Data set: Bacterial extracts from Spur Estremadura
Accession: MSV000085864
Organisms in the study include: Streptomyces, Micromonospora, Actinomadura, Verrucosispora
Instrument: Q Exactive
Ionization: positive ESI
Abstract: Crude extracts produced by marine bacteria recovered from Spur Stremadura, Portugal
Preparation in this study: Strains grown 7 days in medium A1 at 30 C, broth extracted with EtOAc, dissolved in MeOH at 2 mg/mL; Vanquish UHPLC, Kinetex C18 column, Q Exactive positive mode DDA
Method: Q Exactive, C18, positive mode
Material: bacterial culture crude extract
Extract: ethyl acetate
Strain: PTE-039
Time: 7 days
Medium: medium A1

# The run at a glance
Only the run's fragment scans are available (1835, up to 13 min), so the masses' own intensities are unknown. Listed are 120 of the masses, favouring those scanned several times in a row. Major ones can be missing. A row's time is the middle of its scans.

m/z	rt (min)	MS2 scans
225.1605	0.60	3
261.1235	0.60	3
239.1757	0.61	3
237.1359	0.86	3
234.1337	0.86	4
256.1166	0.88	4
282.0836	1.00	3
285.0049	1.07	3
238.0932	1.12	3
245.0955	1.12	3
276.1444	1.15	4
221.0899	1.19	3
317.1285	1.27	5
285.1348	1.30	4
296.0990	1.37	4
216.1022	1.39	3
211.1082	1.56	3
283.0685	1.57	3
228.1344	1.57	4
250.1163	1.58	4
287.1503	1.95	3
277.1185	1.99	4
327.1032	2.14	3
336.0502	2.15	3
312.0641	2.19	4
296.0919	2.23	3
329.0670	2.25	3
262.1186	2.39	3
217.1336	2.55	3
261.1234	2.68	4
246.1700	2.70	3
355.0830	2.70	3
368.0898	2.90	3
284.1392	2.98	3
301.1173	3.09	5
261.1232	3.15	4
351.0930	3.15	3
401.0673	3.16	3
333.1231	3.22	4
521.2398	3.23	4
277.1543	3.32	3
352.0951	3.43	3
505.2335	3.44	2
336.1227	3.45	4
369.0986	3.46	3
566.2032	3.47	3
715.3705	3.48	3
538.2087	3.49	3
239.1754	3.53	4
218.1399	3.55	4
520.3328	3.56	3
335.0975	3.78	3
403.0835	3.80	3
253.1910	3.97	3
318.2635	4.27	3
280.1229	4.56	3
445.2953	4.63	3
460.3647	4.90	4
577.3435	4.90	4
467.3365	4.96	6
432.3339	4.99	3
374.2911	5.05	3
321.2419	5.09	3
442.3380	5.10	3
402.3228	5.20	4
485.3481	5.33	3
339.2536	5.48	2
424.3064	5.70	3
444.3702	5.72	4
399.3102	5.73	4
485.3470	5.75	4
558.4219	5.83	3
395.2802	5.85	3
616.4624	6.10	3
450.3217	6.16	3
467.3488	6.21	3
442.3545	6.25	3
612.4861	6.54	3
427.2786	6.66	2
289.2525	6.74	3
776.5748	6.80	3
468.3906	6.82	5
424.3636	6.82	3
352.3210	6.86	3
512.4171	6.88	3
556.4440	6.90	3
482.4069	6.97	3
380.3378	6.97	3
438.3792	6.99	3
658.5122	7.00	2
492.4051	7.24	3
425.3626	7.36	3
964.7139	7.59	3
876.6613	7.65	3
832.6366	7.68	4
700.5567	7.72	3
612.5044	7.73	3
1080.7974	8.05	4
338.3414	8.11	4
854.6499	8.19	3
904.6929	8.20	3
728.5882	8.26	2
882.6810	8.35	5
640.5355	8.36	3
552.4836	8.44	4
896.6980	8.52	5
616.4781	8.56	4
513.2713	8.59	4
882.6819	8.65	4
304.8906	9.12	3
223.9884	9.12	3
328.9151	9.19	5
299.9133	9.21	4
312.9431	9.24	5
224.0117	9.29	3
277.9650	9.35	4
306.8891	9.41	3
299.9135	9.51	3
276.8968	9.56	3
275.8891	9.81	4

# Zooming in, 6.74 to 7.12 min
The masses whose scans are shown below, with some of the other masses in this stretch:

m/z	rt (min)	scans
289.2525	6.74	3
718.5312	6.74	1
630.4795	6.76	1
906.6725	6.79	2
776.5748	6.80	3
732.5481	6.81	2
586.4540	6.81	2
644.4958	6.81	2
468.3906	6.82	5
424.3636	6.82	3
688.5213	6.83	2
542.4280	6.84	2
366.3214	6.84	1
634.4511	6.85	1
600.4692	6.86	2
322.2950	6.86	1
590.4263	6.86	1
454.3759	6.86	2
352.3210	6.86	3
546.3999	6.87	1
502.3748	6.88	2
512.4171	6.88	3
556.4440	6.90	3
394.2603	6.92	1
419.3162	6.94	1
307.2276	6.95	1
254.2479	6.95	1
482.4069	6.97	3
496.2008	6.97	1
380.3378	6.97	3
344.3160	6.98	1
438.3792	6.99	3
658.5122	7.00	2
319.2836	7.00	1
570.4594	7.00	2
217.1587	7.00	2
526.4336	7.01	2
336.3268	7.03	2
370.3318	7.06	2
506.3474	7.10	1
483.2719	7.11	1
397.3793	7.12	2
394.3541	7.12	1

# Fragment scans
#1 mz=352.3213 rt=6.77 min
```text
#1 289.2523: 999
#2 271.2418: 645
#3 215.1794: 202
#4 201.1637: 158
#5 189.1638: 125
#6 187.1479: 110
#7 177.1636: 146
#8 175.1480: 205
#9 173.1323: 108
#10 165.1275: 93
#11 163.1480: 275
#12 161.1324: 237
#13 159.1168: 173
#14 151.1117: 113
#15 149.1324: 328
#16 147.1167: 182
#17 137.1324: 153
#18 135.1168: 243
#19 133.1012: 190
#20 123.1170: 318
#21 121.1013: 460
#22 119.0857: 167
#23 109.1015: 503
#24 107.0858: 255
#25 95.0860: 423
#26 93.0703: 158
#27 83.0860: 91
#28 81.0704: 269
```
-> Ion C22H42NO2+, likely [M+NH4]+ of C22H38O2; structure open. Estimated probability 0.81.
Assigned peaks: 81.0704 C6H9+; 83.0860 C6H11+; 93.0703 C7H9+; 95.0860 C7H11+; 107.0858 C8H11+; 109.1015 C8H13+; 119.0857 C9H11+; 121.1013 C9H13+; 123.1170 C9H15+; 133.1012 C10H13+; 135.1168 C10H15+; 137.1324 C10H17+; 147.1167 C11H15+; 149.1324 C11H17+; 151.1117 C10H15O+; 159.1168 C12H15+; 161.1324 C12H17+; 163.1480 C12H19+ (C10H23NO2 lost); 165.1275 C11H17O+ (C11H25NO lost); 173.1323 C13H17+; 175.1480 C13H19+; 177.1636 C13H21+ (C9H21NO2 lost); 187.1479 C14H19+; 189.1638 C14H21+; 271.2418 C20H31+; 289.2523 C20H33O+

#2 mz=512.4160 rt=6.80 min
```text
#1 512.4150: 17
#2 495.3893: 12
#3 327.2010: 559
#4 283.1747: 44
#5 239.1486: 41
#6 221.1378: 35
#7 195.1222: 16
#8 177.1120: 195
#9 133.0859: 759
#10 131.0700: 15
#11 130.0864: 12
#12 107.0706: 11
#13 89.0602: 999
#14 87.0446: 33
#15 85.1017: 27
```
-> Ion C26H58NO8+, likely [M+NH4]+ of C26H54O8; structure open. Estimated probability 0.96. Class: Organooxygen compounds.
Assigned peaks: 89.0602 C4H9O2+; 133.0859 C6H13O3+; 177.1120 C8H17O4+; 239.1486 C10H23O6+; 283.1747 C12H27O7+; 327.2010 C14H31O8+ (C12H27N lost); 512.4150 C26H58NO8+ (precursor)

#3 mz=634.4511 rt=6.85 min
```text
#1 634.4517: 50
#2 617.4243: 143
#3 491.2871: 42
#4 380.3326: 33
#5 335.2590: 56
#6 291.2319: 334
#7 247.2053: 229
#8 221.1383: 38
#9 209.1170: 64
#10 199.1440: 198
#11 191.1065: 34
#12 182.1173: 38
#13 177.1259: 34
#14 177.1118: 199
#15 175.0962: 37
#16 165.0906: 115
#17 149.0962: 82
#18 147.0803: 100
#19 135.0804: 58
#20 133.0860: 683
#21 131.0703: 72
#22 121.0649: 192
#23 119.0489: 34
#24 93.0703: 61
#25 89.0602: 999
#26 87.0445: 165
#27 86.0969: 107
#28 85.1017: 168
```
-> The ion is C33H64NO10+. Estimated probability 1.00. Class: Phenol ethers.
Assigned peaks: 85.1017 C6H13+; 87.0445 C4H7O2+; 89.0602 C4H9O2+; 93.0703 C7H9+; 121.0649 C8H9O+; 131.0703 C6H11O3+; 133.0860 C6H13O3+; 135.0804 C9H11O+; 147.0803 C10H11O+; 149.0962 C10H13O+; 165.0906 C10H13O2+; 177.1118 C8H17O4+; 209.1170 C12H17O3+; 247.2053 C17H27O+; 291.2319 C19H31O2+; 335.2590 C21H35O3+; 491.2871 C24H43O10+ (C9H21N lost); 617.4243 C33H61O10+ (NH3 lost); 634.4517 C33H64NO10+ (precursor)

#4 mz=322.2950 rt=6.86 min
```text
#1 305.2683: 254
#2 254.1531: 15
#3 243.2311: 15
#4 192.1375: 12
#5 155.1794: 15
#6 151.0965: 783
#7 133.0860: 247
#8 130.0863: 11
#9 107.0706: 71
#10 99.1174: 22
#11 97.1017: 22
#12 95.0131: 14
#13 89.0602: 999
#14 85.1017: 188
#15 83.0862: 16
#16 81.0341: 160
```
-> Tentatively 2-[2-(2-undecoxyethoxy)ethoxy]ethanol, CCCCCCCCCCCOCCOCCOCCO or a related isomer (C17H36O4, [M+NH4]+). Estimated probability 0.69. Class: Organooxygen compounds.
Assigned peaks: 81.0341 C5H5O+; 85.1017 C6H13+; 107.0706 C4H11O3+; 151.0965 C6H15O4+ (C11H25N lost); 305.2683 C17H37O4+ (NH3 lost)

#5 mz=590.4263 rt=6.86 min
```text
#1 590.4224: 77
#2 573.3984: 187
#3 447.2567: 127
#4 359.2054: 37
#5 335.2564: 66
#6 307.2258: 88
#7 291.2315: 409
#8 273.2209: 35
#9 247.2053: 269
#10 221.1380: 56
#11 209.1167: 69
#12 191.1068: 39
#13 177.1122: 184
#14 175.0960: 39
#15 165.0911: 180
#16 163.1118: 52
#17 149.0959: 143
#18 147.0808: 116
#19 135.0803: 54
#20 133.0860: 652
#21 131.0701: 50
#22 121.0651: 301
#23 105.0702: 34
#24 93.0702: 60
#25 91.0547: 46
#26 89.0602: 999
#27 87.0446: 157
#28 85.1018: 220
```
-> Tentatively CCCCCCCCCc1ccc(OCCOCCOCCOCCOCCOCCOCCOCCO)cc1 or a related isomer (C31H56O9, [M+NH4]+). Estimated probability 0.52. Class: Phenol ethers.
Assigned peaks: 85.1018 C6H13+; 87.0446 C4H7O2+; 91.0547 C7H7+; 93.0702 C7H9+; 121.0651 C8H9O+; 131.0701 C6H11O3+; 135.0803 C9H11O+; 147.0808 C10H11O+; 149.0959 C10H13O+; 163.1118 C11H15O+; 165.0911 C10H13O2+; 209.1167 C12H17O3+; 247.2053 C17H27O+; 291.2315 C19H31O2+; 307.2258 C19H31O3+; 573.3984 C31H57O9+ (NH3 lost); 590.4224 C31H60NO9+ (precursor)
Candidates for C31H56O9 [M+NH4]+, with the chance of each: CCCCCCCCCc1ccc(OCCOCCOCCOCCOCCOCCOCCOCCO)cc1 30%; CCCCCCC(C)(C)c1ccc(OCCOCCOCCOCCOCCOCCOCCOCCO)cc1 20%; none of these 50%

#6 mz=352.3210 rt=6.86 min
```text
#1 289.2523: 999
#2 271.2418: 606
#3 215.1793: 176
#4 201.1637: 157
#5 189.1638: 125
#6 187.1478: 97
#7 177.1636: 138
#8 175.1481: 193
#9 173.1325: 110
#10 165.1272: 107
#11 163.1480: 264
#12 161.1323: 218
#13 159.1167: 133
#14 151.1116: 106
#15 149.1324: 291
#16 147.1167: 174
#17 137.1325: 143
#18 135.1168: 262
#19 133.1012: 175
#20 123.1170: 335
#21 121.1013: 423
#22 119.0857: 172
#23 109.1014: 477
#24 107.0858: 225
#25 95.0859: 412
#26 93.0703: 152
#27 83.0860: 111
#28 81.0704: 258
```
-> Ion C22H42NO2+, likely [M+NH4]+ of C22H38O2; structure open. Estimated probability 0.81.
Assigned peaks: 81.0704 C6H9+; 83.0860 C6H11+; 93.0703 C7H9+; 95.0859 C7H11+; 107.0858 C8H11+; 109.1014 C8H13+; 119.0857 C9H11+; 121.1013 C9H13+; 123.1170 C9H15+; 133.1012 C10H13+; 135.1168 C10H15+; 137.1325 C10H17+; 147.1167 C11H15+; 149.1324 C11H17+; 151.1116 C10H15O+; 159.1167 C12H15+; 161.1323 C12H17+; 163.1480 C12H19+ (C10H23NO2 lost); 165.1272 C11H17O+ (C11H25NO lost); 173.1325 C13H17+; 175.1481 C13H19+; 177.1636 C13H21+ (C9H21NO2 lost); 187.1478 C14H19+; 189.1638 C14H21+; 271.2418 C20H31+; 289.2523 C20H33O+

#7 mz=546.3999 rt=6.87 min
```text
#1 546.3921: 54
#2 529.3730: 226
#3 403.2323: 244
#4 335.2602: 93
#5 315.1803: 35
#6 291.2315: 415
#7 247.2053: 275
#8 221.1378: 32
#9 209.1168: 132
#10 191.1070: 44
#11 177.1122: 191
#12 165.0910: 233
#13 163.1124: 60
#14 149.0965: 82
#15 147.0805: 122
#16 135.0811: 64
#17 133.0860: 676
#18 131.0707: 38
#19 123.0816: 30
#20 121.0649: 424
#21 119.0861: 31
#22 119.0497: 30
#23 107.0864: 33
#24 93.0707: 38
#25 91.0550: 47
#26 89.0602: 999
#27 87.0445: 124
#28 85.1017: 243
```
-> Tentatively CCCCCCCCCc1ccc(OCCOCCOCCOCCOCCOCCOCCO)cc1 or a related isomer (C29H52O8, [M+NH4]+). Estimated probability 0.52. Class: Benzene and substituted derivatives.
Assigned peaks: 85.1017 C6H13+; 87.0445 C4H7O2+; 91.0550 C7H7+; 121.0649 C8H9O+; 135.0811 C9H11O+; 147.0805 C10H11O+; 149.0965 C10H13O+; 163.1124 C11H15O+; 165.0910 C10H13O2+; 191.1070 C12H15O2+; 209.1168 C12H17O3+; 247.2053 C17H27O+; 291.2315 C19H31O2+; 403.2323 C20H35O8+ (C9H21N lost); 529.3730 C29H53O8+ (NH3 lost)
Candidates for C29H52O8 [M+NH4]+, with the chance of each: CCCCCCCCCc1ccc(OCCOCCOCCOCCOCCOCCOCCO)cc1 22%; CCCCCCC(C)(C)c1ccc(OCCOCCOCCOCCOCCOCCOCCO)cc1 18%; none of these 60%

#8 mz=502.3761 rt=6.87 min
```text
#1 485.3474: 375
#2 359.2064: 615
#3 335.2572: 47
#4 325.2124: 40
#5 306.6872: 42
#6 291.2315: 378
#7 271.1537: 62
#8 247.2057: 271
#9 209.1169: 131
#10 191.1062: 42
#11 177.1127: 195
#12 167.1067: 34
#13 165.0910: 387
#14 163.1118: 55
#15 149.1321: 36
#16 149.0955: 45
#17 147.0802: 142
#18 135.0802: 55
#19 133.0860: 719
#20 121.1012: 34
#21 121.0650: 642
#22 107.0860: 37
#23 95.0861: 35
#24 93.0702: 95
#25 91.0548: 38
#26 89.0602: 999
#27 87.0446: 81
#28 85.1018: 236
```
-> Ion C27H52NO7+, likely [M+NH4]+ of C27H48O7; structure open. Estimated probability 0.99. Class: Benzene and substituted derivatives.
Assigned peaks: 85.1018 C6H13+; 87.0446 C4H7O2+; 93.0702 C7H9+; 121.0650 C8H9O+; 135.0802 C9H11O+; 147.0802 C10H11O+; 149.0955 C10H13O+; 163.1118 C11H15O+; 165.0910 C10H13O2+; 191.1062 C12H15O2+; 209.1169 C12H17O3+; 247.2057 C17H27O+; 271.1537 C14H23O5+; 359.2064 C18H31O7+ (C9H21N lost); 485.3474 C27H49O7+ (NH3 lost)
Candidates for C27H48O7 [M+NH4]+, with the chance of each: CCCCCCC(C)(C)c1ccc(OCCOCCOCCOCCOCCOCCO)cc1 21%; CCCCCCCCCc1ccc(OCCOCCOCCOCCOCCOCCO)cc1 14%; none of these 65%

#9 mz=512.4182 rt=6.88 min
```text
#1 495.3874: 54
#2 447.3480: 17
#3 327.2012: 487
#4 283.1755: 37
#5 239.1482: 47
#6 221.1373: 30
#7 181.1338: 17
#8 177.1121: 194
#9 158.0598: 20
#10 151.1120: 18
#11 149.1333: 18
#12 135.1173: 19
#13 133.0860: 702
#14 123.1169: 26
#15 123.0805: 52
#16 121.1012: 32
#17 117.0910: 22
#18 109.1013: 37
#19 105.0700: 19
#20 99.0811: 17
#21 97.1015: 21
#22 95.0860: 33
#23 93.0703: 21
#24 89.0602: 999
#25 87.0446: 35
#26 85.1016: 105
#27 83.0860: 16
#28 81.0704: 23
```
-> Ion C26H58NO8+, likely [M+NH4]+ of C26H54O8; structure open. Estimated probability 0.94. Class: Organooxygen compounds.
Assigned peaks: 85.1016 C6H13+; 89.0602 C4H9O2+; 123.0805 C8H11O+; 133.0860 C6H13O3+; 177.1121 C8H17O4+; 239.1482 C10H23O6+; 327.2012 C14H31O8+ (C12H27N lost); 495.3874 C26H55O8+ (NH3 lost)

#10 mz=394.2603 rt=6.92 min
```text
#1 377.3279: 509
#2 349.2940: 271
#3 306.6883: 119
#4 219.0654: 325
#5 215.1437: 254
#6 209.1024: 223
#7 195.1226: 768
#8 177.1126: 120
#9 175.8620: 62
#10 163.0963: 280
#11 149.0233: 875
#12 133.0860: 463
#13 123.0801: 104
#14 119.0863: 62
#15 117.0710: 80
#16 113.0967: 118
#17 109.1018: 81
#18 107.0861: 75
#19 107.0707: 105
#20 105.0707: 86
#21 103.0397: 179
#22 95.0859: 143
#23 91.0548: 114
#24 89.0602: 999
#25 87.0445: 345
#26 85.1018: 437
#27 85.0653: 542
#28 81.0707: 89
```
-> Ion C22H36NO5+, likely [M+NH4]+ of C22H32O5; structure open. A better scan would help confirm this. Estimated probability 0.74.
Assigned peaks: 81.0707 C6H9+; 85.0653 C5H9O+; 85.1018 C6H13+; 87.0445 C4H7O2+; 91.0548 C7H7+; 95.0859 C7H11+; 103.0397 C4H7O3+; 105.0707 C8H9+; 107.0707 C4H11O3+; 107.0861 C8H11+; 109.1018 C8H13+; 113.0967 C7H13O+; 119.0863 C9H11+; 123.0801 C8H11O+; 149.0233 C8H5O3+; 163.0963 C7H15O4+; 195.1226 C8H19O5+ (C14H17N lost); 215.1437 C15H19O+ (C7H17NO4 lost)
Candidates for C22H32O5 [M+NH4]+, with the chance of each: 1-O-nonyl 2-O-(oxolan-2-ylmethyl) benzene-1,2-dicarboxylate, CCCCCCCCCOC(=O)c1ccccc1C(=O)OCC1CCCO1 22%; none of these 78%

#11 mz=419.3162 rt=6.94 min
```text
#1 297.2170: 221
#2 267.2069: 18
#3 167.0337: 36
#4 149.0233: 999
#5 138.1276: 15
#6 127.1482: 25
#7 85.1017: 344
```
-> Tentatively Diisononyl phthalate, CC(C)CCCCCCOC(=O)c1ccccc1C(=O)OCCCCCCC(C)C or a related isomer (C26H42O4, [M+H]+). Estimated probability 0.57. Class: Benzene and substituted derivatives. A better scan would help confirm this.
Assigned peaks: 85.1017 C6H13+; 149.0233 C8H5O3+

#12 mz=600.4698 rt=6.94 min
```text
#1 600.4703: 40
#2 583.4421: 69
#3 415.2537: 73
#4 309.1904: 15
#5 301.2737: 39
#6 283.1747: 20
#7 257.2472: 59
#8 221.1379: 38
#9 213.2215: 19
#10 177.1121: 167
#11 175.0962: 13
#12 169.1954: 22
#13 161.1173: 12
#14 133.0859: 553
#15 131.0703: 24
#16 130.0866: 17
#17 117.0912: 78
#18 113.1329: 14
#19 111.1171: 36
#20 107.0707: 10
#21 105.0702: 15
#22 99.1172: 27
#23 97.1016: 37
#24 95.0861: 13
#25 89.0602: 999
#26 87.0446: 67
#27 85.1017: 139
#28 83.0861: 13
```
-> Ion C30H66NO10+, likely [M+NH4]+ of C30H62O10; structure open. Estimated probability 0.97. Class: Organooxygen compounds.
Assigned peaks: 85.1017 C6H13+; 87.0446 C4H7O2+; 89.0602 C4H9O2+; 117.0912 C6H13O2+; 133.0859 C6H13O3+; 177.1121 C8H17O4+; 257.2472 C16H33O2+; 415.2537 C18H39O10+ (C12H27N lost); 583.4421 C30H63O10+ (NH3 lost); 600.4703 C30H66NO10+ (precursor)
Candidates for C30H62O10 [M+NH4]+, with the chance of each: CCCCCCCCCCOCC(C)OCC(C)OCCOCCOCCOCCOCCOCCOCCO 51%; Polidocanol, CCCCCCCCCCCCOCCOCCOCCOCCOCCOCCOCCOCCOCCO 3%; none of these 46%

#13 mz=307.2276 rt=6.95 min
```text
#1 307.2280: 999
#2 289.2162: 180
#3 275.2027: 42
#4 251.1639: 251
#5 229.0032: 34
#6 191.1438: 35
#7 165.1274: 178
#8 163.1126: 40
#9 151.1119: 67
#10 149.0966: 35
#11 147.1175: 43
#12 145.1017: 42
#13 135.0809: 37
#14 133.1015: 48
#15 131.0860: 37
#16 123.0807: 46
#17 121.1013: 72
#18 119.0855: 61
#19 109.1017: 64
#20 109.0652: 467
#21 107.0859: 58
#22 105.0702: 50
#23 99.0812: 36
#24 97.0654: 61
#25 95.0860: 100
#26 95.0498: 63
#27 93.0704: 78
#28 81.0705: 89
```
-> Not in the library, but it fragments like FA 18:3 offset by +27.9949 = +CO. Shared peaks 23, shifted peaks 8. Formula C19H30O3, [M+H]+. The scaffold is a hypothesis.
Assigned peaks: 81.0705 C6H9+; 93.0704 C7H9+; 95.0498 C6H7O+; 95.0860 C7H11+; 97.0654 C6H9O+; 105.0702 C8H9+; 107.0859 C8H11+; 109.0652 C7H9O+ (C12H22O2 lost); 109.1017 C8H13+ (C11H18O3 lost); 119.0855 C9H11+ (C10H20O3 lost); 121.1013 C9H13+ (C10H18O3 lost); 123.0807 C8H11O+ (C11H20O2 lost); 131.0860 C10H11+ (C9H20O3 lost); 133.1015 C10H13+ (C9H18O3 lost); 135.0809 C9H11O+ (C10H20O2 lost); 145.1017 C11H13+ (C8H18O3 lost); 147.1175 C11H15+ (C8H16O3 lost); 149.0966 C10H13O+ (C9H18O2 lost); 151.1119 C10H15O+ (C9H16O2 lost); 163.1126 C11H15O+ (C8H16O2 lost); 165.1274 C11H17O+ (C8H14O2 lost); 191.1438 C13H19O+ (C6H12O2 lost); 251.1639 C15H23O3+ (C4H8 lost); 289.2162 C19H29O2+ (H2O lost); 307.2280 C19H31O3+ (precursor)

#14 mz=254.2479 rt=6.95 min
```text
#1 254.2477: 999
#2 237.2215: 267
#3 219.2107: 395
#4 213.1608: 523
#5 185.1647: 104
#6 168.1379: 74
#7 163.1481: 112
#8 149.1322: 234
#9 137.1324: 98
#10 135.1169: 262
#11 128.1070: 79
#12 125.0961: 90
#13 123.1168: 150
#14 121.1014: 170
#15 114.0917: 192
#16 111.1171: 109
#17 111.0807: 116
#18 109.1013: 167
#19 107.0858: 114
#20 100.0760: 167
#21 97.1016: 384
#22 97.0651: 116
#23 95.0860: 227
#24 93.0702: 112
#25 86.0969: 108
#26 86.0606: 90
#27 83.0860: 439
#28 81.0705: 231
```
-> The ion is C16H32NO+. Estimated probability 1.00. Class: Fatty Acyls.
Assigned peaks: 81.0705 C6H9+ (C10H23NO lost); 83.0860 C6H11+ (C10H21NO lost); 86.0606 C4H8NO+ (C12H24 lost); 86.0969 C5H12N+ (C11H20O lost); 93.0702 C7H9+; 95.0860 C7H11+ (C9H21NO lost); 97.0651 C6H9O+ (C10H23N lost); 97.1016 C7H13+ (C9H19NO lost); 100.0760 C5H10NO+ (C11H22 lost); 107.0858 C8H11+; 109.1013 C8H13+ (C8H19NO lost); 111.0807 C7H11O+ (C9H21N lost); 111.1171 C8H15+ (C8H17NO lost); 114.0917 C6H12NO+ (C10H20 lost); 121.1014 C9H13+; 123.1168 C9H15+ (C7H17NO lost); 125.0961 C8H13O+ (C8H19N lost); 128.1070 C7H14NO+ (C9H18 lost); 135.1169 C10H15+; 137.1324 C10H17+ (C6H15NO lost); 168.1379 C10H18NO+ (C6H14 lost); 219.2107 C16H27+ (H2O + NH3 lost); 237.2215 C16H29O+ (NH3 lost); 254.2477 C16H32NO+ (precursor)

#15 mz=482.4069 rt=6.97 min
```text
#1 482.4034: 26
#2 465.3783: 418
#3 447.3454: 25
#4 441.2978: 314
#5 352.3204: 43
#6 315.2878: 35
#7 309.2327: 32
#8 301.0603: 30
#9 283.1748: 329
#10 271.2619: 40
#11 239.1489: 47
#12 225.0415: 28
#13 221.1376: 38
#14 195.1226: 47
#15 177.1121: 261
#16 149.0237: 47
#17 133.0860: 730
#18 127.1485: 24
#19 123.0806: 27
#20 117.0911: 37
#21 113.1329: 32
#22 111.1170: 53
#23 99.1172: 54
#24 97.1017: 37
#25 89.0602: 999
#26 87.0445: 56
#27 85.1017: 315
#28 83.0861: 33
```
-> Ion C25H56NO7+, likely [M+NH4]+ of C25H52O7; structure open. Estimated probability 0.97. Class: Organooxygen compounds.
Assigned peaks: 85.1017 C6H13+; 87.0445 C4H7O2+; 99.1172 C7H15+; 111.1170 C8H15+; 195.1226 C8H19O5+; 239.1489 C10H23O6+; 283.1748 C12H27O7+ (C13H29N lost); 352.3204 C22H42NO2+; 465.3783 C25H53O7+ (NH3 lost); 482.4034 C25H56NO7+ (precursor)

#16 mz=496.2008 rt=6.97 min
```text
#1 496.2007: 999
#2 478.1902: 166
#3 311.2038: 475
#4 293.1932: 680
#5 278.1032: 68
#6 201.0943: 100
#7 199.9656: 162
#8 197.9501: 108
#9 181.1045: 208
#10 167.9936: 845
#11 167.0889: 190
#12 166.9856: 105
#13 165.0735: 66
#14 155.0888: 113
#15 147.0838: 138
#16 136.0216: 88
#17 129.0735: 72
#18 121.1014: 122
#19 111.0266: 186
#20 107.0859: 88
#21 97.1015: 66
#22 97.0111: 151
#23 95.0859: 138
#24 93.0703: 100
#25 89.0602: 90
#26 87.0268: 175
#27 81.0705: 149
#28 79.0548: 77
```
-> Precursor loses H2O to 478.1902. Small ions: 121.1014 C9H13+, 107.0859 C8H11+, 97.1015 C7H13+, 95.0859 C7H11+, 93.0703 C7H9+, 89.0602 C4H9O2+, 81.0705 C6H9+, 79.0548 C6H7+. No formula scored well. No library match.

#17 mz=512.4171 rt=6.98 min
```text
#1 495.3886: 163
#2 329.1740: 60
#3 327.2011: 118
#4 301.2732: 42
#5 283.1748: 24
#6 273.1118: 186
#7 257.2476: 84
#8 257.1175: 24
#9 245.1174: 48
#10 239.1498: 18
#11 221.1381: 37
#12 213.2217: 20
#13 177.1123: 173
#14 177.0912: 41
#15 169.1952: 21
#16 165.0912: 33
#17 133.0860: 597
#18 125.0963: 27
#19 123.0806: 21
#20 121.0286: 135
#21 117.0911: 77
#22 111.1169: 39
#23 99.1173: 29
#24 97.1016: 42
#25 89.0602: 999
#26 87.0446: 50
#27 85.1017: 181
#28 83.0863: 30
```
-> Tentatively Dodecylheptaglycol, CCCCCCCCCCCCOCCOCCOCCOCCOCCOCCOCCO or a related isomer (C26H54O8, [M+NH4]+). Estimated probability 0.69. Class: Organooxygen compounds.
Assigned peaks: 85.1017 C6H13+; 87.0446 C4H7O2+; 89.0602 C4H9O2+; 97.1016 C7H13+; 117.0911 C6H13O2+; 121.0286 C7H5O2+; 133.0860 C6H13O3+; 177.0912 C11H13O2+; 177.1123 C8H17O4+; 257.2476 C16H33O2+; 327.2011 C14H31O8+ (C12H27N lost); 495.3886 C26H55O8+ (NH3 lost)

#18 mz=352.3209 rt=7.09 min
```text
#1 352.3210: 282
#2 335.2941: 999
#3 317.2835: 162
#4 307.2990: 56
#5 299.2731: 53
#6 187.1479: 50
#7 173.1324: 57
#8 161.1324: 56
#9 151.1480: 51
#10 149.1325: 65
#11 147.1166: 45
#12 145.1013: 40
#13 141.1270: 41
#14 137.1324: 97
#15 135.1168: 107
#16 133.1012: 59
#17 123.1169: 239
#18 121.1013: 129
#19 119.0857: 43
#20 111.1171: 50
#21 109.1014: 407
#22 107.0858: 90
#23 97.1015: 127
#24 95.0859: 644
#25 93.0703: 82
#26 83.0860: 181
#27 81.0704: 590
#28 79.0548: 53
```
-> The ion is C22H42NO2+. Estimated probability 1.00.
Assigned peaks: 79.0548 C6H7+; 81.0704 C6H9+; 83.0860 C6H11+; 93.0703 C7H9+; 95.0859 C7H11+; 97.1015 C7H13+; 107.0858 C8H11+; 109.1014 C8H13+; 111.1171 C8H15+; 119.0857 C9H11+; 121.1013 C9H13+; 123.1169 C9H15+; 133.1012 C10H13+; 135.1168 C10H15+; 137.1324 C10H17+; 141.1270 C9H17O+; 145.1013 C11H13+; 147.1166 C11H15+; 149.1325 C11H17+; 151.1480 C11H19+; 161.1324 C12H17+; 173.1324 C13H17+; 187.1479 C14H19+; 299.2731 C22H35+ (2 H2O + NH3 lost); 307.2990 C21H39O+ (CH3NO lost); 317.2835 C22H37O+ (H2O + NH3 lost); 335.2941 C22H39O2+ (NH3 lost); 352.3210 C22H42NO2+ (precursor)

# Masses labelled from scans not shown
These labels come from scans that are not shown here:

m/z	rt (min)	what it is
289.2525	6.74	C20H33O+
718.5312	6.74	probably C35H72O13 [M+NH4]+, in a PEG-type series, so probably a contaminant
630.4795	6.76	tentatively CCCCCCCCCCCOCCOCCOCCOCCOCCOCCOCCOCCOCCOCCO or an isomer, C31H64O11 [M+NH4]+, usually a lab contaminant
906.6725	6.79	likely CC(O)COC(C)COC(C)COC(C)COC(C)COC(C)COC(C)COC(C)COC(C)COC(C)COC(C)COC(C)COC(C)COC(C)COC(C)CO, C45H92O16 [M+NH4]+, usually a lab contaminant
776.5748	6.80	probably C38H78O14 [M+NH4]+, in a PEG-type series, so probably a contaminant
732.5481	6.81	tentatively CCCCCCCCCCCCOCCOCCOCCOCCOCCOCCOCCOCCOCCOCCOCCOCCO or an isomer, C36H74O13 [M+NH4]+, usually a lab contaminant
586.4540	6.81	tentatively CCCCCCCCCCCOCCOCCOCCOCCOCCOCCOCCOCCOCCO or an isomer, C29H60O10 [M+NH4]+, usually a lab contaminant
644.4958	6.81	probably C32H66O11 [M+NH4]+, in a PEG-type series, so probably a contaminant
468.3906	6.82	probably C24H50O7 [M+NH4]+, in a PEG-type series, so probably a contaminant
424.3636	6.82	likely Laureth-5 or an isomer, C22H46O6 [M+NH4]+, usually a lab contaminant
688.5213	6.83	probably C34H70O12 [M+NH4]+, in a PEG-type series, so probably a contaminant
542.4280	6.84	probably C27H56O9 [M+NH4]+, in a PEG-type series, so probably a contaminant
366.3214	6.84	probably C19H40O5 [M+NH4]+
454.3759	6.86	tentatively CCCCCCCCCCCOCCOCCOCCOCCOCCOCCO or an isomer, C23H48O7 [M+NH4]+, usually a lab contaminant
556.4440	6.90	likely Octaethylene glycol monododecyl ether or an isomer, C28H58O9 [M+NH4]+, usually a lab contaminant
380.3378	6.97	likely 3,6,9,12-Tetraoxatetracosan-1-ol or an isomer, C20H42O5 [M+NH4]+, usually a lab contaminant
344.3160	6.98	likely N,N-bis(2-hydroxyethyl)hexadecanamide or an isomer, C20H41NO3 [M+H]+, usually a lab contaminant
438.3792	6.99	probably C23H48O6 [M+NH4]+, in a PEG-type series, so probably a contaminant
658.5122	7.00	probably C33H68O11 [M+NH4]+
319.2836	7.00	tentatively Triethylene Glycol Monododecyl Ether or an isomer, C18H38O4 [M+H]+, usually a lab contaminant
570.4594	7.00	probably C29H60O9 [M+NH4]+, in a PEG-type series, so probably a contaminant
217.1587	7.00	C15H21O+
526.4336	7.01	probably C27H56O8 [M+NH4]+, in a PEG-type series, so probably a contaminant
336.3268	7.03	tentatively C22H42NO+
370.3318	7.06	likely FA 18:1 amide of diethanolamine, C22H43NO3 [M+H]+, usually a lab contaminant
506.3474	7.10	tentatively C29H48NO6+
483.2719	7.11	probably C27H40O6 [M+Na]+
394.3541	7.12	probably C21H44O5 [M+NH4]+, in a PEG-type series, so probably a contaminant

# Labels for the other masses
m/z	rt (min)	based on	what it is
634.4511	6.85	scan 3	C33H64NO10+
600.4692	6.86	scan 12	probably C30H62O10 [M+NH4]+, in a PEG-type series, so probably a contaminant
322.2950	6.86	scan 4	tentatively 2-[2-(2-undecoxyethoxy)ethoxy]ethanol or an isomer, C17H36O4 [M+NH4]+, usually a lab contaminant
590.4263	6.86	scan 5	tentatively CCCCCCCCCc1ccc(OCCOCCOCCOCCOCCOCCOCCOCCO)cc1 or an isomer, C31H56O9 [M+NH4]+, usually a lab contaminant
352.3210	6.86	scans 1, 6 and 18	probably C22H38O2 [M+NH4]+
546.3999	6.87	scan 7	tentatively CCCCCCCCCc1ccc(OCCOCCOCCOCCOCCOCCOCCO)cc1 or an isomer, C29H52O8 [M+NH4]+, usually a lab contaminant
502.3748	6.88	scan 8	probably C27H48O7 [M+NH4]+
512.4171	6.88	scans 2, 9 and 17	tentatively Dodecylheptaglycol or an isomer, C26H54O8 [M+NH4]+, usually a lab contaminant
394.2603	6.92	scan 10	probably C22H32O5 [M+NH4]+
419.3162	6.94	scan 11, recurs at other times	tentatively Diisononyl phthalate or an isomer, C26H42O4 [M+H]+, usually a lab contaminant (perhaps background, or a peak's tail)
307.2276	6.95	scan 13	probably C19H30O3 [M+H]+
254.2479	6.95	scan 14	C16H32NO+
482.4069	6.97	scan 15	probably C25H52O7 [M+NH4]+, in a PEG-type series, so probably a contaminant
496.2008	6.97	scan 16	no label
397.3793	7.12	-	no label